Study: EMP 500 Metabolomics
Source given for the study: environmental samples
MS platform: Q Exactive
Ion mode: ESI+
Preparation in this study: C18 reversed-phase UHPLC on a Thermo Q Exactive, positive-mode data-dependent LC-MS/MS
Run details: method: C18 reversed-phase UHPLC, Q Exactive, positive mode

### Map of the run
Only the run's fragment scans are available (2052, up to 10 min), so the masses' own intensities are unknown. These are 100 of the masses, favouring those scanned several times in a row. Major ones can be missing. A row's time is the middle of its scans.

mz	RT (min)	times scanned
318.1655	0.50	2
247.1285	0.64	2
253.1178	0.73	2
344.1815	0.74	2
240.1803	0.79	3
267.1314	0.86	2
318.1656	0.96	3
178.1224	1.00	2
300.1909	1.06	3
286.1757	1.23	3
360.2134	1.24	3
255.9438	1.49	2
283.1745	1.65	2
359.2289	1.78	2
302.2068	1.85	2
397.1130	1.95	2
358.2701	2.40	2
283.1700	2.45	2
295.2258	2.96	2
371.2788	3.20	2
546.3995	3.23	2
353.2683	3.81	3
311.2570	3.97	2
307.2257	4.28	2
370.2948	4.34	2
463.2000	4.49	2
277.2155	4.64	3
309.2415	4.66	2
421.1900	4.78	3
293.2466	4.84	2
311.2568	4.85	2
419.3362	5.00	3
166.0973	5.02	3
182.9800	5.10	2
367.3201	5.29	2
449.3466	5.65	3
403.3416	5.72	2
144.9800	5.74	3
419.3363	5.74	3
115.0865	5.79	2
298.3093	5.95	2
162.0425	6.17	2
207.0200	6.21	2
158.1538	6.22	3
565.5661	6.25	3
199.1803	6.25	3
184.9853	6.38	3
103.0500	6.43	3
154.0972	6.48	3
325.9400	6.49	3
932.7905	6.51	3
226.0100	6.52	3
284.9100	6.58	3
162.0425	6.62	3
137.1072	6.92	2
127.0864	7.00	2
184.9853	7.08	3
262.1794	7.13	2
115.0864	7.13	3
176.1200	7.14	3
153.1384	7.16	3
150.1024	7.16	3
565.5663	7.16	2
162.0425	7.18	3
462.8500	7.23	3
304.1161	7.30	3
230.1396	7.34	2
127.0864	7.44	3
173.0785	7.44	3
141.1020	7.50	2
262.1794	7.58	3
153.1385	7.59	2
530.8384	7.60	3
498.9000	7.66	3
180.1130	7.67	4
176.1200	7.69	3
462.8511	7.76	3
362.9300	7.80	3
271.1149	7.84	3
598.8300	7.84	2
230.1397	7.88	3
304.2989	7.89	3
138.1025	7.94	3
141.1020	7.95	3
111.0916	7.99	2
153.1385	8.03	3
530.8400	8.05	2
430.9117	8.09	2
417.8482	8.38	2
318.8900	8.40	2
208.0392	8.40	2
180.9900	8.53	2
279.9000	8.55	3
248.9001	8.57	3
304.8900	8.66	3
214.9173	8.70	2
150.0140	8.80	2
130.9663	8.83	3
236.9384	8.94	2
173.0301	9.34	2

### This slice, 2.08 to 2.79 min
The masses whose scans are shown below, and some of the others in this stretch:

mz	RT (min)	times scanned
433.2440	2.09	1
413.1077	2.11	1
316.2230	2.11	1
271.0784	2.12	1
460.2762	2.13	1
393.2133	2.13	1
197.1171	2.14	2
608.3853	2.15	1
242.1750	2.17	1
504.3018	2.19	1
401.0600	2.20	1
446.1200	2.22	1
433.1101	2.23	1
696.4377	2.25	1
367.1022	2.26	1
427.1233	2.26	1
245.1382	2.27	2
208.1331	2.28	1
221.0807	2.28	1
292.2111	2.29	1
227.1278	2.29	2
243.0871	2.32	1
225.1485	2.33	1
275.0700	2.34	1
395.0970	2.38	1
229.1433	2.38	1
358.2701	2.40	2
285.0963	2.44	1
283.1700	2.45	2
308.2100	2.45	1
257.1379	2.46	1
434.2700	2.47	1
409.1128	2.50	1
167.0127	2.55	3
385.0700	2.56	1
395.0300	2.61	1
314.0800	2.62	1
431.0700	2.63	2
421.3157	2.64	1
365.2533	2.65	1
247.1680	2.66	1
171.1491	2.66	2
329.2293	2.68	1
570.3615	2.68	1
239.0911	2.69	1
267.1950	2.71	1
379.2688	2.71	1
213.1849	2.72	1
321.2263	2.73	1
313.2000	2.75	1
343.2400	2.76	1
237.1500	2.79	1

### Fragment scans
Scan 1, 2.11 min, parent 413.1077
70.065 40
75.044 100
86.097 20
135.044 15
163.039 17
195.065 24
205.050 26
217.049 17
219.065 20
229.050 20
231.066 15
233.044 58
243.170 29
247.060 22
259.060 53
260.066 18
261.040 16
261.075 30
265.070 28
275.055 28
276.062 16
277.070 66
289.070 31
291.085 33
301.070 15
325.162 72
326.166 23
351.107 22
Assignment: Neutral losses: C6H12O6 to 233.044. Low-mass fragments fit 86.097 C5H12N+, 75.044 C3H7O2+, 70.065 C4H8N+. Commonly read as 86.097 (leucine or isoleucine immonium), 70.065 (proline immonium), though other structures fit.

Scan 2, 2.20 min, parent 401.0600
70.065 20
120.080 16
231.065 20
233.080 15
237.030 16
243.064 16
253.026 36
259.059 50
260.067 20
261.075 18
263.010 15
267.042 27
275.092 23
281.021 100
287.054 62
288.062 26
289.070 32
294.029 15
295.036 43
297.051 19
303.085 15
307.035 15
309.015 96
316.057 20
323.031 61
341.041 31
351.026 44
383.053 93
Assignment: Likely metal adduct ion. Estimated probability 0.56.

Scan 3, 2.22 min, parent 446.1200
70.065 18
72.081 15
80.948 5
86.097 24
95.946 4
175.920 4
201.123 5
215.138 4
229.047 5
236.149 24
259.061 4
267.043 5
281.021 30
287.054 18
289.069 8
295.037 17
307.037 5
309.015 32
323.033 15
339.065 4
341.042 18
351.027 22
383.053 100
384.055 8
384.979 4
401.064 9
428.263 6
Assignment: Low-mass fragments fit 86.097 C5H12N+, 72.081 C4H10N+, 70.065 C4H8N+. Commonly read as 86.097 (leucine or isoleucine immonium), 70.065 (proline immonium), though other structures fit.

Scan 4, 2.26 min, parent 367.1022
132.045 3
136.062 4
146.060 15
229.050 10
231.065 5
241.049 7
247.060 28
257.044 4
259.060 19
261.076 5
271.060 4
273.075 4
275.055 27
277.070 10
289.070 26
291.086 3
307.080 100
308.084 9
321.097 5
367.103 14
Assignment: Likely formula C17H18O9 ([M+H]+, ion C17H19O9+). Estimated probability 0.82.
Peak formulas, by exact mass:
m/z 367.103 C17H19O9+ precursor
m/z 321.097 C16H17O7+ loss of CH2O2
m/z 307.080 C15H15O7+ loss of C2H4O2
m/z 289.070 C15H13O6+ loss of C2H6O3
m/z 277.070 C14H13O6+ loss of C3H6O3
m/z 275.055 C14H11O6+ loss of C3H8O3
m/z 271.060 C15H11O5+
m/z 261.076 C14H13O5+ loss of C3H6O4
m/z 259.060 C14H11O5+ loss of C3H8O4
m/z 257.044 C14H9O5+
m/z 247.060 C13H11O5+ loss of C4H8O4
m/z 241.049 C14H9O4+
m/z 231.065 C13H11O4+ loss of C4H8O5
m/z 229.050 C13H9O4+ loss of C4H10O5

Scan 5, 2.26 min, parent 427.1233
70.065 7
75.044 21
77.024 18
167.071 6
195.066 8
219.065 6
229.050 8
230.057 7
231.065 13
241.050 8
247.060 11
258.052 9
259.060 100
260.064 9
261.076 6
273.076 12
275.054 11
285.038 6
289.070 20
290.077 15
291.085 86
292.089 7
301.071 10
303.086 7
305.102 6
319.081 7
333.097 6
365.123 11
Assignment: Candidate ion formulas, none certain: C20H19N4O7+, score 0.27. Neutral losses: C6H12O6 to 247.060. Low-mass fragments fit 77.024 C2H5O3+, 75.044 C3H7O2+, 70.065 C4H8N+.

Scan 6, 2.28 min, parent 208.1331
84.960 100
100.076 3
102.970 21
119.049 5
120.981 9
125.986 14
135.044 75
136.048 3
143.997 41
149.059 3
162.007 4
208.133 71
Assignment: Composition C12H18NO2+; not identified further. Much of the strong signal is not assigned to this ion.

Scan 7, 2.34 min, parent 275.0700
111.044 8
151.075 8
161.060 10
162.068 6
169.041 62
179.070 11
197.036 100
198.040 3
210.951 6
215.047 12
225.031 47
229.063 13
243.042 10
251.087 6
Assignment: Likely metal adduct ion. Estimated probability 0.56.

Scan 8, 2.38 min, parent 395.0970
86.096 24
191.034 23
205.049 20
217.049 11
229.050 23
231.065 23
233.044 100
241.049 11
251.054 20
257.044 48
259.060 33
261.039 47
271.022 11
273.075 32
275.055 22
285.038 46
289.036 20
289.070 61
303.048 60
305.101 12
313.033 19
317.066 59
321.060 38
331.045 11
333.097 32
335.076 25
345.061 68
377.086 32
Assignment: Candidate ion formulas, none certain: C19H15N4O6+, score 0.32. Neutral losses: H2O to 377.086, C2H4O2 to 335.076, C6H10O5 to 233.044. Low-mass fragments fit 86.096 C5H12N+. Commonly read as 86.096 (leucine or isoleucine immonium), though other structures fit.

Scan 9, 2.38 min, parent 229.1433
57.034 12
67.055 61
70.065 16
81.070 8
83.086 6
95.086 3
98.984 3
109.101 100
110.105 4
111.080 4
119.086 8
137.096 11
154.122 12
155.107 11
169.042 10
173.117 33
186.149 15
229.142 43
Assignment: Low-mass fragments fit 155.107 C9H15O2+, 137.096 C9H13O+, 109.101 C8H13+, 83.086 C6H11+, 81.070 C6H9+, 70.065 C4H8N+, 67.055 C5H7+, 57.034 C3H5O+. Commonly read as 70.065 (proline immonium), though other structures fit.

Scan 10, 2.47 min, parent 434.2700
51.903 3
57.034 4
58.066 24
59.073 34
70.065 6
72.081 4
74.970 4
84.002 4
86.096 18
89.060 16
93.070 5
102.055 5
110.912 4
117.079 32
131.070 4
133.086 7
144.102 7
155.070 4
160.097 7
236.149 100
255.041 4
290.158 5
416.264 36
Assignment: Low-mass fragments fit 160.097 C7H14NO3+, 144.102 C7H14NO2+, 89.060 C4H9O2+, 86.096 C5H12N+, 70.065 C4H8N+, 58.066 C3H8N+. Commonly read as 89.060 (polyethylene glycol unit), 86.096 (leucine or isoleucine immonium), though other structures fit.

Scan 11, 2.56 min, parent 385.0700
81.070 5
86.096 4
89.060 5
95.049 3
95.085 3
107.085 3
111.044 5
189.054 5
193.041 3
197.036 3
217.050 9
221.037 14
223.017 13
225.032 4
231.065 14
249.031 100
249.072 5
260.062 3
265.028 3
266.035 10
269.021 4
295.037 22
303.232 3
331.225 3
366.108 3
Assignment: Candidate ion formulas, none certain: C15H17N2O8S+, score 0.34. Neutral losses: C6H10O5 to 223.017.

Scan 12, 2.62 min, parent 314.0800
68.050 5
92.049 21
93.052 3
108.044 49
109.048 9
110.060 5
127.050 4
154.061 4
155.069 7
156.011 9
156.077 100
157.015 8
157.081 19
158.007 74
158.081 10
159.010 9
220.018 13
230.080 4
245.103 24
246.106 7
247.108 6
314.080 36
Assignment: Candidate ion formulas, none certain: C12H16N3O5S+, score 0.57. If right, neutral C12H15N3O5S, [M+H]+. Under C12H16N3O5S+: fragment formulas: 220.018 C9H6N3O2S+, 158.081 C7H12NO3+, 156.077 C6H10N3O2+, 156.011 C6H6NO2S+, 110.060 C6H8NO+, 108.044 C6H6NO+, 92.049 C6H6N+, 68.050 C4H6N+.

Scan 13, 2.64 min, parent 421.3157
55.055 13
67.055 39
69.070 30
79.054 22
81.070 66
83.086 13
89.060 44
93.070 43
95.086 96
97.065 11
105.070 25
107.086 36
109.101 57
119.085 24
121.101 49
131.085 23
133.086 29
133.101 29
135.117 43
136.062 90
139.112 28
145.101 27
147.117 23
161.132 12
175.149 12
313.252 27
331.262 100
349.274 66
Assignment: Low-mass fragments fit 161.132 C12H17+, 147.117 C11H15+, 145.101 C11H13+, 139.112 C9H15O+, 135.117 C10H15+, 133.101 C10H13+, 133.086 C6H13O3+, 131.085 C10H11+, 121.101 C9H13+, 119.085 C9H11+, 109.101 C8H13+, 107.086 C8H11+, 105.070 C8H9+, 97.065 C6H9O+, 95.086 C7H11+, 93.070 C7H9+, 89.060 C4H9O2+, 83.086 C6H11+, 81.070 C6H9+, 79.054 C6H7+, 69.070 C5H9+, 67.055 C5H7+, 55.055 C4H7+. Commonly read as 133.086 (polyethylene glycol unit), 89.060 (polyethylene glycol unit), though other structures fit.

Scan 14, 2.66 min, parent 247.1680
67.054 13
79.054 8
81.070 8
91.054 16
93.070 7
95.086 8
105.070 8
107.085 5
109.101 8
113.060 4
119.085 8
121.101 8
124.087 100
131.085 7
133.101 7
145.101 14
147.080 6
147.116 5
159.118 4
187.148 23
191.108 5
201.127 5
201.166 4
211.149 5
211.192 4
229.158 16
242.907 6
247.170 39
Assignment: Composition C16H23O2+; not identified further.

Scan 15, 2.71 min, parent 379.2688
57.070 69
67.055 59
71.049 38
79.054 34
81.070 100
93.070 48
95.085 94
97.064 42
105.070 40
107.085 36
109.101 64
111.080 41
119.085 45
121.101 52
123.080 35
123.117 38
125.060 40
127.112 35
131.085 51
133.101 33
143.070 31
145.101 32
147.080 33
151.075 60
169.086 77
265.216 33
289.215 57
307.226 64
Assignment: Candidate ion formulas, none certain: C19H39O7+, score 0.62; C20H35N4O3+, score 0.38. If right, neutral C19H38O7, [M+H]+. Under C19H39O7+: assigned ions: 307.226 C19H31O3+, 289.215 C19H29O2+, 265.216 C17H29O2+, 169.086 C9H13O3+, 151.075 C9H11O2+, 147.080 C10H11O+, 145.101 C11H13+, 143.070 C7H11O3+, 133.101 C10H13+, 131.085 C10H11+, 127.112 C8H15O+, 125.060 C7H9O2+, 123.117 C9H15+, 123.080 C8H11O+, 121.101 C9H13+, 119.085 C9H11+, 111.080 C7H11O+, 109.101 C8H13+, 107.085 C8H11+, 105.070 C8H9+, 97.064 C6H9O+, 95.085 C7H11+, 93.070 C7H9+, 81.070 C6H9+, 79.054 C6H7+, 71.049 C4H7O+, 67.055 C5H7+, 57.070 C4H9+.

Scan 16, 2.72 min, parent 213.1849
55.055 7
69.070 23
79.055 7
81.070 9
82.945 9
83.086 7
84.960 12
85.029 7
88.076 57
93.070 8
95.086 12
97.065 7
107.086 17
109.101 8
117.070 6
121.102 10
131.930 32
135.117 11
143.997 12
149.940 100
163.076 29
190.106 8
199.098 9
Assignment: Best ion formula, uncertain: C13H25O2+. Much of the strong signal is not assigned to this ion.

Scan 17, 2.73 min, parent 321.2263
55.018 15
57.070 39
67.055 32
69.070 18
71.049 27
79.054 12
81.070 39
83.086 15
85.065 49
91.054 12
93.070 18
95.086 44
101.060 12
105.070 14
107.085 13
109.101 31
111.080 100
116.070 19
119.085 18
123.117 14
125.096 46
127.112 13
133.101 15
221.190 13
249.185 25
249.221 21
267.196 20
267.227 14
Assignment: Best ion formula, uncertain: C16H33O6+. This ion alone may not settle the call. Estimated probability 0.70.
Peak formulas, by exact mass:
m/z 267.196 C16H27O3+ loss of 3 H2O
m/z 249.185 C16H25O2+
m/z 221.190 C15H25O+
m/z 133.101 C10H13+
m/z 127.112 C8H15O+ loss of C8H18O5
m/z 125.096 C8H13O+
m/z 123.117 C9H15+
m/z 119.085 C9H11+
m/z 111.080 C7H11O+
m/z 109.101 C8H13+
m/z 107.085 C8H11+
m/z 105.070 C8H9+
m/z 101.060 C5H9O2+
m/z 95.086 C7H11+
m/z 93.070 C7H9+
m/z 91.054 C7H7+
m/z 85.065 C5H9O+
m/z 83.086 C6H11+
m/z 81.070 C6H9+
m/z 79.054 C6H7+
m/z 71.049 C4H7O+
m/z 69.070 C5H9+
m/z 67.055 C5H7+
m/z 57.070 C4H9+
m/z 55.018 C3H3O+

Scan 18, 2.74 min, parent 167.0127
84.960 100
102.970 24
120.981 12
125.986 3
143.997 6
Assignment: Likely inorganic or metal-containing ion. Estimated probability 0.80.

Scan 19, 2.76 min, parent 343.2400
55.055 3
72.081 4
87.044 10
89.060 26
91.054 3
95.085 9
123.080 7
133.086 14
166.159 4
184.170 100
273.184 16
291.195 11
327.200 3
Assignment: Low-mass fragments fit 133.086 C6H13O3+, 95.085 C7H11+, 89.060 C4H9O2+, 87.044 C4H7O2+. Commonly read as 89.060 (polyethylene glycol unit), though other structures fit.

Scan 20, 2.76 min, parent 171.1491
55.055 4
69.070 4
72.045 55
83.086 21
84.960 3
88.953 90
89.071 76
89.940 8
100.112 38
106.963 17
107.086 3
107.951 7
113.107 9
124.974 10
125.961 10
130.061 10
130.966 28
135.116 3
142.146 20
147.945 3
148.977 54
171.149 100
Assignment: Likely formula C9H18N2O ([M+H]+, ion C9H19N2O+).

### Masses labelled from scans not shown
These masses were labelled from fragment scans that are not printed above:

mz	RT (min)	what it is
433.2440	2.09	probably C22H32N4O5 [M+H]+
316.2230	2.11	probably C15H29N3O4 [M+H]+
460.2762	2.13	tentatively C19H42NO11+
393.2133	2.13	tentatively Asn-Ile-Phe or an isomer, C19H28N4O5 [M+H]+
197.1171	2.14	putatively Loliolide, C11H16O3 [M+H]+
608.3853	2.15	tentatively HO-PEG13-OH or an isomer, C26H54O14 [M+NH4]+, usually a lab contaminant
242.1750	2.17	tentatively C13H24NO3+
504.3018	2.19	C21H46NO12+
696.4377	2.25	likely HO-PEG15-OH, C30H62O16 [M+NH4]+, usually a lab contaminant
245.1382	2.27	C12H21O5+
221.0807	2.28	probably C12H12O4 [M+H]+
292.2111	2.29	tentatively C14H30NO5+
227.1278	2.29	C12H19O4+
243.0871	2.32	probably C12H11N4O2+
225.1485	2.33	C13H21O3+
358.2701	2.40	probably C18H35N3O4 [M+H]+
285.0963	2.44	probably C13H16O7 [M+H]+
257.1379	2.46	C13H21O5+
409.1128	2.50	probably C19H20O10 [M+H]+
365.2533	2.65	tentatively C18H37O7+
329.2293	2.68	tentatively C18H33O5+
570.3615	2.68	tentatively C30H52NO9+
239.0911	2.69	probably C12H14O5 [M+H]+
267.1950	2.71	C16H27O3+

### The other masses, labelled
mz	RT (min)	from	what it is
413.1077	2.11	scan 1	unknown
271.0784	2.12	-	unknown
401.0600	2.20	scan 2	probably a metal adduct ion
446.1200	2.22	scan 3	unknown
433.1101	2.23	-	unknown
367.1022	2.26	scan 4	probably C17H18O9 [M+H]+
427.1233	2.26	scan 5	unknown
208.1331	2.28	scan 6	probably C12H18NO2+ (the spectrum may be mixed)
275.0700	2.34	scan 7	probably a metal adduct ion
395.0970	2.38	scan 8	unknown
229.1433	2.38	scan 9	unknown
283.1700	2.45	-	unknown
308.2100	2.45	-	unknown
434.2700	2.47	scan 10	unknown
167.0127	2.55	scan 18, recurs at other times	probably an inorganic or metal-containing ion (perhaps background, or a peak's tail)
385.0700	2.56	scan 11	unknown
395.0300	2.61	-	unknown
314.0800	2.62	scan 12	unknown
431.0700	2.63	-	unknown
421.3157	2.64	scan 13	unknown
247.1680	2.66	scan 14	probably C16H23O2+
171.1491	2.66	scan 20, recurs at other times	probably C9H18N2O [M+H]+ (perhaps background, or a peak's tail)
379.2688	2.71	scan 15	unknown
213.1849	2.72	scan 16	tentatively C13H25O2+ (the spectrum may be mixed)
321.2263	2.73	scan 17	tentatively C16H33O6+
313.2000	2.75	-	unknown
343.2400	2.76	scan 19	unknown
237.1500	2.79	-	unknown